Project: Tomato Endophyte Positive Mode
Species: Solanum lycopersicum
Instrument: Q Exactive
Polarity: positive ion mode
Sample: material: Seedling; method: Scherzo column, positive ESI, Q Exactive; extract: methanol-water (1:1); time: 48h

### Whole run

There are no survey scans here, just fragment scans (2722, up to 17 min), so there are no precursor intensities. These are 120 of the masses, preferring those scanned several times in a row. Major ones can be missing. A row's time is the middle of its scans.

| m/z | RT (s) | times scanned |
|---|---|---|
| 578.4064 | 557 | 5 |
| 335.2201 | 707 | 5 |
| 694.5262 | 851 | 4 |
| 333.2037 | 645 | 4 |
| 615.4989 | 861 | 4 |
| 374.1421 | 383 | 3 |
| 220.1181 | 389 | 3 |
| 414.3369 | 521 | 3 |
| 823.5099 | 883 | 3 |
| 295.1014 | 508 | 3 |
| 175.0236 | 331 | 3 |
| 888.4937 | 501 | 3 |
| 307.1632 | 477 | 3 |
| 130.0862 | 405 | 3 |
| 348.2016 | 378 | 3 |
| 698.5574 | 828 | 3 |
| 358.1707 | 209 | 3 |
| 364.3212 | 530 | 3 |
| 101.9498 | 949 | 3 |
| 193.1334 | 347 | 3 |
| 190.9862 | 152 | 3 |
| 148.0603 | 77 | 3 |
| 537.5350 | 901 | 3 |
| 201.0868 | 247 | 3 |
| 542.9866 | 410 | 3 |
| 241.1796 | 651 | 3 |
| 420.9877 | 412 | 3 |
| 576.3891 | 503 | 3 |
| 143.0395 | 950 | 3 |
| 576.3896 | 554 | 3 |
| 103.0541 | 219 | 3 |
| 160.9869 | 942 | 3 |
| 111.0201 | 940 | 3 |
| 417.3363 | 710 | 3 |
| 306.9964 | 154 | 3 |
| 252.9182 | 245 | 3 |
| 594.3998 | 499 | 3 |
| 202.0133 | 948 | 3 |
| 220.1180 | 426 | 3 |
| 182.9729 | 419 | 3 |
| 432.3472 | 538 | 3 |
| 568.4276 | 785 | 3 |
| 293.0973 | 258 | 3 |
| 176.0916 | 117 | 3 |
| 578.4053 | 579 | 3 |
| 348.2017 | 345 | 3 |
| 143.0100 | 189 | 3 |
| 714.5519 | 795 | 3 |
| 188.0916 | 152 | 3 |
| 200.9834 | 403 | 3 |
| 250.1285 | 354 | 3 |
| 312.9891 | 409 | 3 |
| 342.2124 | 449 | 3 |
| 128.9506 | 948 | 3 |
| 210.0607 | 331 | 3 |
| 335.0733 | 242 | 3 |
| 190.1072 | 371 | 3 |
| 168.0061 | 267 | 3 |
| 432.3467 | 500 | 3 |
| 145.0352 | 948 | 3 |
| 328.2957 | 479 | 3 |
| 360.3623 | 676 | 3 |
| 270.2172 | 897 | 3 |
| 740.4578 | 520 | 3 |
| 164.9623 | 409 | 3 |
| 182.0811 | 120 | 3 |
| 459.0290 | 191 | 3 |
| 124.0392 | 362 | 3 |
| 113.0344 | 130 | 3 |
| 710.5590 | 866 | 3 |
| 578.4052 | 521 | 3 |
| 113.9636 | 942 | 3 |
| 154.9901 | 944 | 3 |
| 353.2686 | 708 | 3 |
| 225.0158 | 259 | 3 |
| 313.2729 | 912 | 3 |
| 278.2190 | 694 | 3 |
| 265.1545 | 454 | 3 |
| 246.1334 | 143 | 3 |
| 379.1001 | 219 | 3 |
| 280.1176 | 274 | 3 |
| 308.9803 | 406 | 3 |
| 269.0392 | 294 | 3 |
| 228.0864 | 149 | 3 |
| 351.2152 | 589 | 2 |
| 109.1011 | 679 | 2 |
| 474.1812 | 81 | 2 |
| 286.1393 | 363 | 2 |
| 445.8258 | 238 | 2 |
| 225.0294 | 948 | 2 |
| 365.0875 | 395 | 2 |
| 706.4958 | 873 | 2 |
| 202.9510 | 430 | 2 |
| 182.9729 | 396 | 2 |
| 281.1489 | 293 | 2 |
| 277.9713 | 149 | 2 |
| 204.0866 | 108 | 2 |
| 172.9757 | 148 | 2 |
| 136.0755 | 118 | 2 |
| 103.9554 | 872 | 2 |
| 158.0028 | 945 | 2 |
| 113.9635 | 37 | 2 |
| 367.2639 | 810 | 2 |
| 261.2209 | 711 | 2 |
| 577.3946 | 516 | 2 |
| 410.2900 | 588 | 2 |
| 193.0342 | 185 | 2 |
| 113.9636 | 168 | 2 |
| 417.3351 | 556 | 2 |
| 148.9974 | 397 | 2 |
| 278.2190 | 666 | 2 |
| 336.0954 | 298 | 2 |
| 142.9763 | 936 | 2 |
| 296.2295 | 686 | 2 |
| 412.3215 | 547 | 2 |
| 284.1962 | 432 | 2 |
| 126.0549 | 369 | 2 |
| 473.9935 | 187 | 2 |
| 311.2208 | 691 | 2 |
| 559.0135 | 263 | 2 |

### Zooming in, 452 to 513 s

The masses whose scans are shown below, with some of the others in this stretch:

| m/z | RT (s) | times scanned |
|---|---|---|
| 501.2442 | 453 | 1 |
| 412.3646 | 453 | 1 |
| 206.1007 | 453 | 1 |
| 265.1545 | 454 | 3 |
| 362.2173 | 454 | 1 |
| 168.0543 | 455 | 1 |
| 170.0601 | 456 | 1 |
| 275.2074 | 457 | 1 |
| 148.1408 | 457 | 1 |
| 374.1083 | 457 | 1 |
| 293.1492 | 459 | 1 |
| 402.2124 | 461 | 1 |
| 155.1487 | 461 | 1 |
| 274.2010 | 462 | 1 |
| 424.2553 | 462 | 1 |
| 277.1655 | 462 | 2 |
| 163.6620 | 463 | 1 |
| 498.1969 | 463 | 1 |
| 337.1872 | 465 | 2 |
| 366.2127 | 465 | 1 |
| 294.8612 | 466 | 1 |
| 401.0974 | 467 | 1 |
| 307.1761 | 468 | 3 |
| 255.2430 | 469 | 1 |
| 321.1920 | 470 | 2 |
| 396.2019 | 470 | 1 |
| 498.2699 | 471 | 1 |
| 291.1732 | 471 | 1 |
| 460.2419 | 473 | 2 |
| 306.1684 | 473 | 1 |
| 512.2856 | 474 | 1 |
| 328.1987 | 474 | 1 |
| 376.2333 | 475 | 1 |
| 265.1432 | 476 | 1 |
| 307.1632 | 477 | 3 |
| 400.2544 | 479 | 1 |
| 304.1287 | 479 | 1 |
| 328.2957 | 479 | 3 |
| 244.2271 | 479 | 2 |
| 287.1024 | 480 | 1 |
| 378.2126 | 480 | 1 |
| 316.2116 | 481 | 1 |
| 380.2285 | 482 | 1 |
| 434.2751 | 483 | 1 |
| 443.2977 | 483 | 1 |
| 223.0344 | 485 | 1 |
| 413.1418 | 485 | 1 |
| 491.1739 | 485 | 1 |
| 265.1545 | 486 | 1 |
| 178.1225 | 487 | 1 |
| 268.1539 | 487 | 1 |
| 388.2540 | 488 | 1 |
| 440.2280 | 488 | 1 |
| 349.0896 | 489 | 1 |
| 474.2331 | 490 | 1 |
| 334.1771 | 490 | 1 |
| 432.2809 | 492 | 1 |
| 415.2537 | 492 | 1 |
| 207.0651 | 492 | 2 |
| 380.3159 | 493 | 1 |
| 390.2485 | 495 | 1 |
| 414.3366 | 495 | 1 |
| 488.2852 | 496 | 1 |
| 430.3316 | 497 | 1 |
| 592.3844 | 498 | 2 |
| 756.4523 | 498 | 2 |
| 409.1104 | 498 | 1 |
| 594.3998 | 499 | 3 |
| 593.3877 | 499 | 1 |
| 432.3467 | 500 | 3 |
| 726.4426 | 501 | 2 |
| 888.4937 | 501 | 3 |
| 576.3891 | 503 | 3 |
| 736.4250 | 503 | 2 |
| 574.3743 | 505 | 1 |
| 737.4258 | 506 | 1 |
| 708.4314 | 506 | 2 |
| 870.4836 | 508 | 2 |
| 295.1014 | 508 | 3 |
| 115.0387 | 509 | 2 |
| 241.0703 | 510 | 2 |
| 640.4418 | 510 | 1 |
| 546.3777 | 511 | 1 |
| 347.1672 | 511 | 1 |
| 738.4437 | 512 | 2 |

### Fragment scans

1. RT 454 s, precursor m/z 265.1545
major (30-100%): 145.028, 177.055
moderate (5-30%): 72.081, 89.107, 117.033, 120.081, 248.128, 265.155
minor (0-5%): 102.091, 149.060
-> [M+H]+, C14H20N2O3, COc1cc(C=CC(=O)NCCCCN)ccc1O, Feruloylputrescine [level 2]. (Cinnamic acids and derivatives).
Peak assignments:
  72.081 = C4H10N+ (*CCCCN)
  89.107 = C4H13N2+ (*NCCCCN)
  117.033 = C8H5O+
  145.028 = C9H5O2+
  177.055 = C10H9O3+ feruloyl acylium
  248.128 = C14H18NO3+
  265.155 = C14H21N2O3+ precursor

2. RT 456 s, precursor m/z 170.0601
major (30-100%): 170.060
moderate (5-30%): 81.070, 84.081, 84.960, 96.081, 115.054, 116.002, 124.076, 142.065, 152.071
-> Likely formula C11H7NO ([M+H]+, ion C11H8NO+).

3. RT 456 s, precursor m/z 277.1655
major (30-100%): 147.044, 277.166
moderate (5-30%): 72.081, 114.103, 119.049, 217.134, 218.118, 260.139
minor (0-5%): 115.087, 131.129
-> [M+H]+, C14H20N4O2, NC(N)=NCCCCNC(=O)C=Cc1ccc(O)cc1, Coumaroyl agmatine [level 2]. (Phenylpropanoids and polyketides / Cinnamic acids and derivatives).
Peak assignments:
  72.081 = C4H10N+
  114.103 = C5H12N3+ (*CCCCN=C(N)N)
  115.087 = C5H11N2O+
  119.049 = C8H7O+ (*C=Cc1ccc(O)cc1)
  131.129 = C5H15N4+ (*NCCCCN=C(N)N)
  147.044 = C9H7O2+ coumaroyl acylium
  217.134 = C13H17N2O+
  218.118 = C13H16NO2+ (*CCCCNC(=O)C=Cc1ccc(O)cc1)
  260.139 = C14H18N3O2+
  277.166 = C14H21N4O2+ precursor

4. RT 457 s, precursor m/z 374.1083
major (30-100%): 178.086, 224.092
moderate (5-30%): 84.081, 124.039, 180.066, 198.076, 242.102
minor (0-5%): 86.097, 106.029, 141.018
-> Ion formula probably C15H20NO10+. Likely class: Organooxygen compounds. This scan alone may not settle the call.
Peak assignments:
  84.081 = C5H10N+
  86.097 = C5H12N+
  106.029 = C6H4NO+
  124.039 = C6H6NO2+
  178.086 = C10H12NO2+
  180.066 = C9H10NO3+
  198.076 = C9H12NO4+
  224.092 = C11H14NO4+
  242.102 = C11H16NO5+

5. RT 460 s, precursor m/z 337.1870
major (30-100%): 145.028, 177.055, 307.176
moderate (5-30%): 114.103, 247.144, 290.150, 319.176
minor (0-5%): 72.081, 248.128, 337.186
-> Likely formula C16H24N4O4 ([M+H]+, ion C16H25N4O4+). Likely class: Cinnamic acids and derivatives.
Peak assignments:
  72.081 = C4H10N+
  114.103 = C5H12N3+
  145.028 = C9H5O2+
  177.055 = C10H9O3+
  247.144 = C14H19N2O2+
  248.128 = C14H18NO3+
  290.150 = C15H20N3O3+
  307.176 = C15H23N4O3+
  319.176 = C16H23N4O3+
  337.186 = C16H25N4O4+ precursor

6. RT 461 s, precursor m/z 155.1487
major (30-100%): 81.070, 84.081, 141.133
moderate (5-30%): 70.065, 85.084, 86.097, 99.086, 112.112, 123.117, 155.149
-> Neutral losses: C4H8 to 99.086.

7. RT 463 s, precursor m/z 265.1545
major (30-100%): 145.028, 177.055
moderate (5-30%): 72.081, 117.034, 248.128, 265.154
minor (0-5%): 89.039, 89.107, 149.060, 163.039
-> Neutral formula C14H20N2O3 ([M+H]+); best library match Feruloylputrescine, SMILES C(=Cc1ccc(O)c(OC)c1)C(=O)NCCCCN. (Phenylpropanoids and polyketides / Cinnamic acids and derivatives).
Peak assignments:
  72.081 = C4H10N+ (*CCCCN)
  89.107 = C4H13N2+ (*NCCCCN)
  117.034 = C8H5O+
  145.028 = C9H5O2+
  177.055 = C10H9O3+ feruloyl acylium
  248.128 = C14H18NO3+
  265.154 = C14H21N2O3+ precursor

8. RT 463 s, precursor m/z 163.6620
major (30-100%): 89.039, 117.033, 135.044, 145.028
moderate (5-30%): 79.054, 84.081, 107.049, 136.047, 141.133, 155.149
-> Unassigned.

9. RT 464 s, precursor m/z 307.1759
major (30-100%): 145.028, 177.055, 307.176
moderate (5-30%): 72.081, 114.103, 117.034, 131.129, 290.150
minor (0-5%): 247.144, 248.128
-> Feruloyl agmatine, C15H22N4O3, [M+H]+, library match (level 2). SMILES COc1cc(C=CC(=O)NCCCCN=C(N)N)ccc1O. Class: Phenylpropanoids and polyketides / Cinnamic acids and derivatives.
Peak assignments:
  72.081 = C4H10N+
  114.103 = C5H12N3+ (*CCCCN=C(N)N)
  131.129 = C5H15N4+ (*NCCCCN=C(N)N)
  145.028 = C9H5O2+
  177.055 = C10H9O3+ feruloyl acylium
  307.176 = C15H23N4O3+ precursor

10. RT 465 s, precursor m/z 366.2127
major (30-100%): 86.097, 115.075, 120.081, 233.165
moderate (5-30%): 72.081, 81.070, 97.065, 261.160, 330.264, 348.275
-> Low-mass fragments fit 120.081 C8H10N+, 115.075 C6H11O2+, 97.065 C6H9O+, 86.097 C5H12N+, 81.070 C6H9+, 72.081 C4H10N+. Tentative formulas, best first: C16H32NO8+ 0.12.

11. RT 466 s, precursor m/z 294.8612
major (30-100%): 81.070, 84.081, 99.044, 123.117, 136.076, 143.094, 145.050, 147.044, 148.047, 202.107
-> Low-mass fragments fit 84.081 C5H10N+, 81.070 C6H9+.

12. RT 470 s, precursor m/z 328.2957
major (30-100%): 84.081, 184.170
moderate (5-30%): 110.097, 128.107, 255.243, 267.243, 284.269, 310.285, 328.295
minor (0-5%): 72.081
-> Likely formula C18H37N3O2 ([M+H]+, ion C18H38N3O2+).
Peak assignments:
  72.081 = C4H10N+
  84.081 = C5H10N+
  110.097 = C7H12N+
  128.107 = C7H14NO+
  184.170 = C11H22NO+
  255.243 = C15H31N2O+
  267.243 = C16H31N2O+
  284.269 = C16H34N3O+
  310.285 = C18H36N3O+
  328.295 = C18H38N3O2+ precursor

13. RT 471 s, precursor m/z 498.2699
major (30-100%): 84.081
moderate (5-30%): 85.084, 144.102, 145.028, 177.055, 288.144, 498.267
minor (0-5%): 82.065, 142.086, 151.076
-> Tentative formulas, best first: C25H40NO9+ 0.79. Under C25H40NO9+: assigned ions: 288.144 C13H22NO6+, 177.055 C10H9O3+, 145.028 C9H5O2+.

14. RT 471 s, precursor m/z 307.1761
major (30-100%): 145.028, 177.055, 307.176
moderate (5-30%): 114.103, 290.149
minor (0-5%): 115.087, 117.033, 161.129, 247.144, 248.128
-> Feruloyl agmatine, C15H22N4O3, [M+H]+, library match (level 2). SMILES COc1cc(C=CC(=O)NCCCCN=C(N)N)ccc1O. (Phenylpropanoids and polyketides / Cinnamic acids and derivatives).
Peak assignments:
  114.103 = C5H12N3+ (*CCCCN=C(N)N)
  145.028 = C9H5O2+
  177.055 = C10H9O3+ feruloyl acylium
  307.176 = C15H23N4O3+ precursor

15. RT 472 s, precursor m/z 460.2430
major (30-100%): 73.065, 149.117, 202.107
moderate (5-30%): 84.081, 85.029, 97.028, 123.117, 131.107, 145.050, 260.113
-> Low-mass fragments fit 149.117 C7H17O3+, 145.050 C6H9O4+, 131.107 C7H15O2+, 123.117 C9H15+, 97.028 C5H5O2+, 85.029 C4H5O2+, 84.081 C5H10N+, 73.065 C4H9O+. Tentative formulas, best first: C24H34N3O6+ 0.17.

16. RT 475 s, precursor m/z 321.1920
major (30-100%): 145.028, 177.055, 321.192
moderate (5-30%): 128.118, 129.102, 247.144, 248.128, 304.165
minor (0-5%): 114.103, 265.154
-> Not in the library, but it fragments like Feruloyl agmatine (COc1cc(C=CC(=O)NCCCCN=C(N)N)ccc1O) offset by +14.0157 = +CH2. So [M+H]+ of C16H24N4O3. Treat the relationship as a lead only.
Peak assignments:
  114.103 = C5H12N3+
  128.118 = C6H14N3+
  129.102 = C6H13N2O+
  145.028 = C9H5O2+
  177.055 = C10H9O3+
  247.144 = C14H19N2O2+
  248.128 = C14H18NO3+
  304.165 = C16H22N3O3+
  321.192 = C16H25N4O3+ precursor

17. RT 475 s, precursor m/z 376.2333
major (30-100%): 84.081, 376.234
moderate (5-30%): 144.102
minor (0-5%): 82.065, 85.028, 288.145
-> Ion formula probably C18H34NO7+.
Peak assignments:
  84.081 = C5H10N+
  144.102 = C7H14NO2+
  376.234 = C18H34NO7+ precursor

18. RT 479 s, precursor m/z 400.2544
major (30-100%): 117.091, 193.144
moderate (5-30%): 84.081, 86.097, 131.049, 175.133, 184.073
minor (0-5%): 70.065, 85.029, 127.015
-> Low-mass fragments fit 117.091 C6H13O2+, 86.097 C5H12N+, 84.081 C5H10N+. Tentative formulas, best first: C17H38NO9+ 0.39.

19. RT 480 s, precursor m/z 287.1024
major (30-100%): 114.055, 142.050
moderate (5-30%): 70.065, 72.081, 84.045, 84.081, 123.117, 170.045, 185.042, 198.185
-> Likely formula C15H14N2O4 ([M+H]+, ion C15H15N2O4+).
Peak assignments:
  70.065 = C4H8N+
  84.045 = C4H6NO+
  84.081 = C5H10N+
  114.055 = C5H8NO2+
  142.050 = C6H8NO3+
  170.045 = C7H8NO4+

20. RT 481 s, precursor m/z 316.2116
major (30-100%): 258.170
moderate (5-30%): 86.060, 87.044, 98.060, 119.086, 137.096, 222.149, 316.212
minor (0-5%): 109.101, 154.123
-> Ion formula probably C16H30NO5+.
Peak assignments:
  86.060 = C4H8NO+
  87.044 = C4H7O2+
  98.060 = C5H8NO+
  109.101 = C8H13+
  119.086 = C9H11+
  137.096 = C9H13O+
  154.123 = C9H16NO+
  222.149 = C13H20NO2+
  258.170 = C13H24NO4+
  316.212 = C16H30NO5+ precursor

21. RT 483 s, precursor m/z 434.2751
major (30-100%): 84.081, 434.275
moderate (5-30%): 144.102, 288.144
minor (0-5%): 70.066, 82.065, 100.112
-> Low-mass fragments fit 144.102 C7H14NO2+, 84.081 C5H10N+. Tentative formulas, best first: C21H40NO8+ 0.79; C22H44NO3S2+ 0.20.

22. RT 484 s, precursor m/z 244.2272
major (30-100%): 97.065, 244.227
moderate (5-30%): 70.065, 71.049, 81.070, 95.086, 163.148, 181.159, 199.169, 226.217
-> Ion formula C14H30NO2+; adduct and structure open.
Peak assignments:
  70.065 = C4H8N+
  71.049 = C4H7O+
  81.070 = C6H9+
  95.086 = C7H11+
  97.065 = C6H9O+
  163.148 = C12H19+
  181.159 = C12H21O+
  199.169 = C12H23O2+
  226.217 = C14H28NO+
  244.227 = C14H30NO2+ precursor

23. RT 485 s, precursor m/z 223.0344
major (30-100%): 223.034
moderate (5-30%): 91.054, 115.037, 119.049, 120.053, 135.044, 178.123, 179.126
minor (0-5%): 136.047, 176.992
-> Ion formula probably C5H13NaO6P+. This scan alone may not settle the call.

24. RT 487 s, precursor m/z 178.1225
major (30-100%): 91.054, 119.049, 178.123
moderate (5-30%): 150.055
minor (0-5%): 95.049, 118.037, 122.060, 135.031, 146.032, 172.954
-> Ion formula C11H16NO+; adduct and structure open.
Structure candidates for C11H16NO [M]+, most likely first:
  [(E)-2-(4-hydroxyphenyl)ethenyl]-trimethylazanium, C[N+](C)(C)C=Cc1ccc(O)cc1 (0.12)
  trimethyl(phenacyl)azanium, C[N+](C)(C)CC(=O)c1ccccc1 (0.10)
  trimethyl-(4-methylbenzoyl)azanium, Cc1ccc(C(=O)[N+](C)(C)C)cc1 (0.06)
  (2-formylphenyl)methyl-trimethylazanium, C[N+](C)(C)Cc1ccccc1C=O (0.05)
  other (0.67)
Peak assignments:
  91.054 = C7H7+
  119.049 = C8H7O+
  178.123 = C11H16NO+ precursor

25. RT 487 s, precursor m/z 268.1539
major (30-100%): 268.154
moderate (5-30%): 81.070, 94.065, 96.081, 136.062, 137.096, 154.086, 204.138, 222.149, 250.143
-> Ion formula C14H22NO4+; adduct and structure open.
Peak assignments:
  81.070 = C6H9+
  94.065 = C6H8N+
  96.081 = C6H10N+
  137.096 = C9H13O+
  154.086 = C8H12NO2+
  204.138 = C13H18NO+
  222.149 = C13H20NO2+
  250.143 = C14H20NO3+
  268.154 = C14H22NO4+ precursor

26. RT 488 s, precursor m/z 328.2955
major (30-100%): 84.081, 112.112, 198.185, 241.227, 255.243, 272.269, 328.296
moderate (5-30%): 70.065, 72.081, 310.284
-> Ion formula probably C18H38N3O2+.
Peak assignments:
  70.065 = C4H8N+
  72.081 = C4H10N+
  84.081 = C5H10N+
  112.112 = C7H14N+
  198.185 = C12H24NO+
  241.227 = C14H29N2O+
  255.243 = C15H31N2O+
  272.269 = C15H34N3O+
  310.284 = C18H36N3O+
  328.296 = C18H38N3O2+ precursor

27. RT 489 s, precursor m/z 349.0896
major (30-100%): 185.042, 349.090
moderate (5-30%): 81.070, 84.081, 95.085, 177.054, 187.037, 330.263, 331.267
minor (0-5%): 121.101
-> Neutral losses: C6H10O5 to 187.037. Low-mass fragments fit 121.101 C9H13+, 95.085 C7H11+, 84.081 C5H10N+, 81.070 C6H9+.

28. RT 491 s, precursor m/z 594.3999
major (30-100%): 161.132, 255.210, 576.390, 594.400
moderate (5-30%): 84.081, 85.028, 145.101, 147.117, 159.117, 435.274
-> Likely formula C33H55NO8 ([M+H]+, ion C33H56NO8+). Likely class: Steroids and steroid derivatives.
Structure candidates for C33H55NO8 [M+H]+, most likely first:
  CC1CNC2(OC3CC4C5CCC6CC(OC7OC(CO)C(O)C(O)C7O)CCC6(C)C5CCC4(C)C3C2C)C(O)C1 (in silico) (0.12)
  other (0.88)
Peak assignments:
  84.081 = C5H10N+
  85.028 = C4H5O2+
  145.101 = C11H13+
  147.117 = C11H15+
  159.117 = C12H15+
  161.132 = C12H17+
  255.210 = C19H27+
  435.274 = C25H39O6+
  576.390 = C33H54NO7+
  594.400 = C33H56NO8+ precursor

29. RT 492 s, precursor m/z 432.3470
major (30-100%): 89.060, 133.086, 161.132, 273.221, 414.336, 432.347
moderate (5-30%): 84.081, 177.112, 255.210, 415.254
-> Likely formula C27H45NO3 ([M+H]+, ion C27H46NO3+). Likely class: Steroids and steroid derivatives.
Peak assignments:
  84.081 = C5H10N+
  161.132 = C12H17+
  255.210 = C19H27+
  273.221 = C19H29O+
  414.336 = C27H44NO2+
  432.347 = C27H46NO3+ precursor

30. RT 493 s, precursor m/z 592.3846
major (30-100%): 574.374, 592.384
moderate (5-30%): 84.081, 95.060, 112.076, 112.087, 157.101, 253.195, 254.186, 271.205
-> Likely formula C33H53NO8 ([M+H]+, ion C33H54NO8+). Likely class: Steroids and steroid derivatives.
Structure candidates for C33H53NO8 [M+H]+, most likely first:
  CC1CNC2(OC3CC4C5CC=C6CC(OC7OC(CO)C(O)C(O)C7O)CCC6(C)C5CCC4(C)C3C2C)C(O)C1 (in silico) (0.15)
  other (0.85)
Peak assignments:
  84.081 = C5H10N+
  112.076 = C6H10NO+
  157.101 = C12H13+
  253.195 = C19H25+
  271.205 = C19H27O+
  574.374 = C33H52NO7+
  592.384 = C33H54NO8+ precursor

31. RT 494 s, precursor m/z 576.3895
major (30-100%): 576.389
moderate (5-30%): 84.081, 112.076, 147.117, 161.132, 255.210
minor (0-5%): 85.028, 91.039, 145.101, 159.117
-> Comes out with scan 28, and the two masses fit one molecule, C33H55NO8, as [M+H]+ there and [M+H-H2O]+ here. That would make the ion C33H54NO7+.
Peak assignments:
  84.081 = C5H10N+
  85.028 = C4H5O2+
  91.039 = C3H7O3+
  112.076 = C6H10NO+
  145.101 = C11H13+
  147.117 = C11H15+
  159.117 = C12H15+
  161.132 = C12H17+
  255.210 = C19H27+
  576.389 = C33H54NO7+ precursor

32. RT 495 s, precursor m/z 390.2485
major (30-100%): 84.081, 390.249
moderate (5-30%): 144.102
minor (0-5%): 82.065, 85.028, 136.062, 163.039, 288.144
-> Low-mass fragments fit 144.102 C7H14NO2+, 84.081 C5H10N+. Tentative formulas, best first: C19H36NO7+ 0.89.

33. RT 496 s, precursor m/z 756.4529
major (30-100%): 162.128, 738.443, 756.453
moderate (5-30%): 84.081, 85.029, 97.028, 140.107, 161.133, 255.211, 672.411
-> Likely formula C39H65NO13 ([M+H]+, ion C39H66NO13+). Likely class: Steroids and steroid derivatives.
Structure candidates for C39H65NO13 [M+H]+, most likely first:
  CC1CNC2(OC3CC4C5CCC6CC(OC7OC(CO)C(OC8OC(CO)C(O)C(O)C8O)C(O)C7O)CCC6(C)C5CCC4(C)C3C2C)C(O)C1 (in silico) (0.07)
  CC1CNC2(OC3CC4C5CCC6CC(OC7OC(CO)C(O)C(O)C7OC7OC(CO)C(O)C(O)C7O)CCC6(C)C5CCC4(C)C3C2C)C(O)C1 (in silico) (0.06)
  other (0.87)
Peak assignments:
  84.081 = C5H10N+
  85.029 = C4H5O2+
  97.028 = C5H5O2+
  140.107 = C8H14NO+
  161.133 = C12H17+
  162.128 = C11H16N+
  255.211 = C19H27+
  672.411 = C38H58NO9+
  738.443 = C39H64NO12+
  756.453 = C39H66NO13+ precursor

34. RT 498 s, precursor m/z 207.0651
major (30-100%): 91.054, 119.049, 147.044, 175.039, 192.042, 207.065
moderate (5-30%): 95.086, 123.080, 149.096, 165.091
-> Ion formula C11H11O4+; adduct and structure open. Likely class: Cinnamic acids and derivatives.
Peak assignments:
  91.054 = C7H7+
  119.049 = C8H7O+
  123.080 = C8H11O+
  147.044 = C9H7O2+
  175.039 = C10H7O3+
  192.042 = C10H8O4+•
  207.065 = C11H11O4+ precursor

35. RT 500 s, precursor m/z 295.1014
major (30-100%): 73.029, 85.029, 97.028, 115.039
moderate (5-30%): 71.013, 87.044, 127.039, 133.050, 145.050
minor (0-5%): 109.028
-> Ion formula C11H19O9+; adduct and structure open.
Peak assignments:
  71.013 = C3H3O2+
  73.029 = C3H5O2+
  85.029 = C4H5O2+
  87.044 = C4H7O2+
  97.028 = C5H5O2+
  115.039 = C5H7O3+
  127.039 = C6H7O3+
  133.050 = C5H9O4+
  145.050 = C6H9O4+

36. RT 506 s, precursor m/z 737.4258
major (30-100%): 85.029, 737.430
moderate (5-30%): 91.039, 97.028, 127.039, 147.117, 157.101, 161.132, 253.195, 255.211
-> Ion formula probably C39H62NO12+. What was isolated is the M+1 isotope of that ion.

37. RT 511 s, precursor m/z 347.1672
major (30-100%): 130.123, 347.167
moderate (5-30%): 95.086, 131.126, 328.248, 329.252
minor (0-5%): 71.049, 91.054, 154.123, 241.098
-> Low-mass fragments fit 154.123 C9H16NO+, 130.123 C7H16NO+, 95.086 C7H11+, 91.054 C7H7+, 71.049 C4H7O+.

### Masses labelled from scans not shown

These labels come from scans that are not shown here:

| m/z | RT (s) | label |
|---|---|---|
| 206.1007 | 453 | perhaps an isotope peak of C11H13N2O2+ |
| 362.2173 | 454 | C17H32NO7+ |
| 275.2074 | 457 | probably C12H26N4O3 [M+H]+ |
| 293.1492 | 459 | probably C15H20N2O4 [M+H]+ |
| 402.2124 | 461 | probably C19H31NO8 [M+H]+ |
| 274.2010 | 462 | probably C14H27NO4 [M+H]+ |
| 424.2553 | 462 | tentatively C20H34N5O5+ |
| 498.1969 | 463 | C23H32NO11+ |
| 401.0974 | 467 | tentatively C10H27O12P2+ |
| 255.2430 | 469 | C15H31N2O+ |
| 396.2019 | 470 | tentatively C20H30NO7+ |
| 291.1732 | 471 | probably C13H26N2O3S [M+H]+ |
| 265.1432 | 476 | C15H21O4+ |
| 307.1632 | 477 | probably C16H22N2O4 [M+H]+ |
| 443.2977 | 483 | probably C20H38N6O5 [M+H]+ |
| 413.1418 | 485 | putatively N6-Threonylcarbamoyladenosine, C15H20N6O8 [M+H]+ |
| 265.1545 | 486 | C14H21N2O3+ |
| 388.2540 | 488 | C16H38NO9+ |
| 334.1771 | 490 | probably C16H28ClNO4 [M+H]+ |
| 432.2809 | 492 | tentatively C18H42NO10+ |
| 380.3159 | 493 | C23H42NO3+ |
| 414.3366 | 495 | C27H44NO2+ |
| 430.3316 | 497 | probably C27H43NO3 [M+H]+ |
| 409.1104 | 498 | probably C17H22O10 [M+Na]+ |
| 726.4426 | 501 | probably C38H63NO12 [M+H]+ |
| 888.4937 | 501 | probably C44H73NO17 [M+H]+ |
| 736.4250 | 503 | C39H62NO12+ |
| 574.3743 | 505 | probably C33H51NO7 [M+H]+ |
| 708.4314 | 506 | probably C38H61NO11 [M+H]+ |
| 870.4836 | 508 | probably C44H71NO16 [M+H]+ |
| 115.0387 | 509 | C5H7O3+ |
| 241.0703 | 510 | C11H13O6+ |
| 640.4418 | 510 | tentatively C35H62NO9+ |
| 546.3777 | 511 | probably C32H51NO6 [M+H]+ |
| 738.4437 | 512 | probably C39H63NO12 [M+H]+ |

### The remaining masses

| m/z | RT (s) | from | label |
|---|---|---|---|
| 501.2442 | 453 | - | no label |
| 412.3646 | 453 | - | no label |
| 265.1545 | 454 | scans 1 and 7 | putatively Feruloylputrescine, C14H20N2O3 [M+H]+ |
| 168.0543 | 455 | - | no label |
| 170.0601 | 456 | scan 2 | probably C11H7NO [M+H]+ |
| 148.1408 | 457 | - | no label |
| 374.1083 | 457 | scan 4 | tentatively C15H20NO10+ |
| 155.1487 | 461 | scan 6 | no label |
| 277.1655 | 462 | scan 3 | putatively Coumaroyl agmatine, C14H20N4O2 [M+H]+ |
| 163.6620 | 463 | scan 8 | no label |
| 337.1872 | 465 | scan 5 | probably C16H24N4O4 [M+H]+ |
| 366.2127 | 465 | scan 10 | no label |
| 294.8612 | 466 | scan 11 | no label |
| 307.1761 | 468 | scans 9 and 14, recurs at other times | putatively Feruloyl agmatine, C15H22N4O3 [M+H]+ (perhaps background, or a peak's tail) |
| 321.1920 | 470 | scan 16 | probably C16H24N4O3 [M+H]+ |
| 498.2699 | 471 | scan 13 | no label |
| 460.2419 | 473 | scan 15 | no label |
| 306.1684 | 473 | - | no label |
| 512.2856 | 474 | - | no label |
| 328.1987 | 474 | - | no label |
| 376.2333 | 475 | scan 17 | tentatively C18H34NO7+ |
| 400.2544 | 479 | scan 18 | no label |
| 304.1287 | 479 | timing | probably [M+NH4]+ of the molecule that gives 287.1024 (C15H14N2O4) |
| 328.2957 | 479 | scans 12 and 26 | probably C18H37N3O2 [M+H]+ |
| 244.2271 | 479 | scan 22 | C14H30NO2+ |
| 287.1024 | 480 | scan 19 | probably C15H14N2O4 [M+H]+ |
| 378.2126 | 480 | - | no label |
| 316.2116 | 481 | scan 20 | tentatively C16H30NO5+ |
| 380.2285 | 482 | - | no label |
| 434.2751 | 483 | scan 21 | no label |
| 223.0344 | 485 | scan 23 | tentatively C5H13NaO6P+ |
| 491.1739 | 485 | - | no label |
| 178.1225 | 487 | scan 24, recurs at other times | C11H16NO+ (perhaps background, or a peak's tail) |
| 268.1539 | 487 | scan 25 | C14H22NO4+ |
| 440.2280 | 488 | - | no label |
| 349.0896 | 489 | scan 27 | no label |
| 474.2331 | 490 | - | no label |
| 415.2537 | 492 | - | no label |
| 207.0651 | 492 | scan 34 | C11H11O4+ |
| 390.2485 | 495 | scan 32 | no label |
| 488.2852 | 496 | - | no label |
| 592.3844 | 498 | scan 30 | probably C33H53NO8 [M+H]+ |
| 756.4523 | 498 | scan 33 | probably C39H65NO13 [M+H]+ |
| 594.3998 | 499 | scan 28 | probably C33H55NO8 [M+H]+ |
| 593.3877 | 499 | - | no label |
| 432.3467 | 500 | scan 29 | probably C27H45NO3 [M+H]+ |
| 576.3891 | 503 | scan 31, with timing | probably [M+H-H2O]+ of the molecule that gives 594.3998 (C33H55NO8) |
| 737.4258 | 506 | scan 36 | perhaps an isotope peak of C39H62NO12+ |
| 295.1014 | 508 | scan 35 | C11H19O9+ |
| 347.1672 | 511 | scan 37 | no label |

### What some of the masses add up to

- At 480 s, 2 masses probably come from one molecule, C15H14N2O4: 287.1024 [M+H]+ and 304.1287 [M+NH4]+.
- At 499 s, 2 masses probably come from one molecule, C33H55NO8: 594.3998 [M+H]+ and 576.3891 [M+H-H2O]+.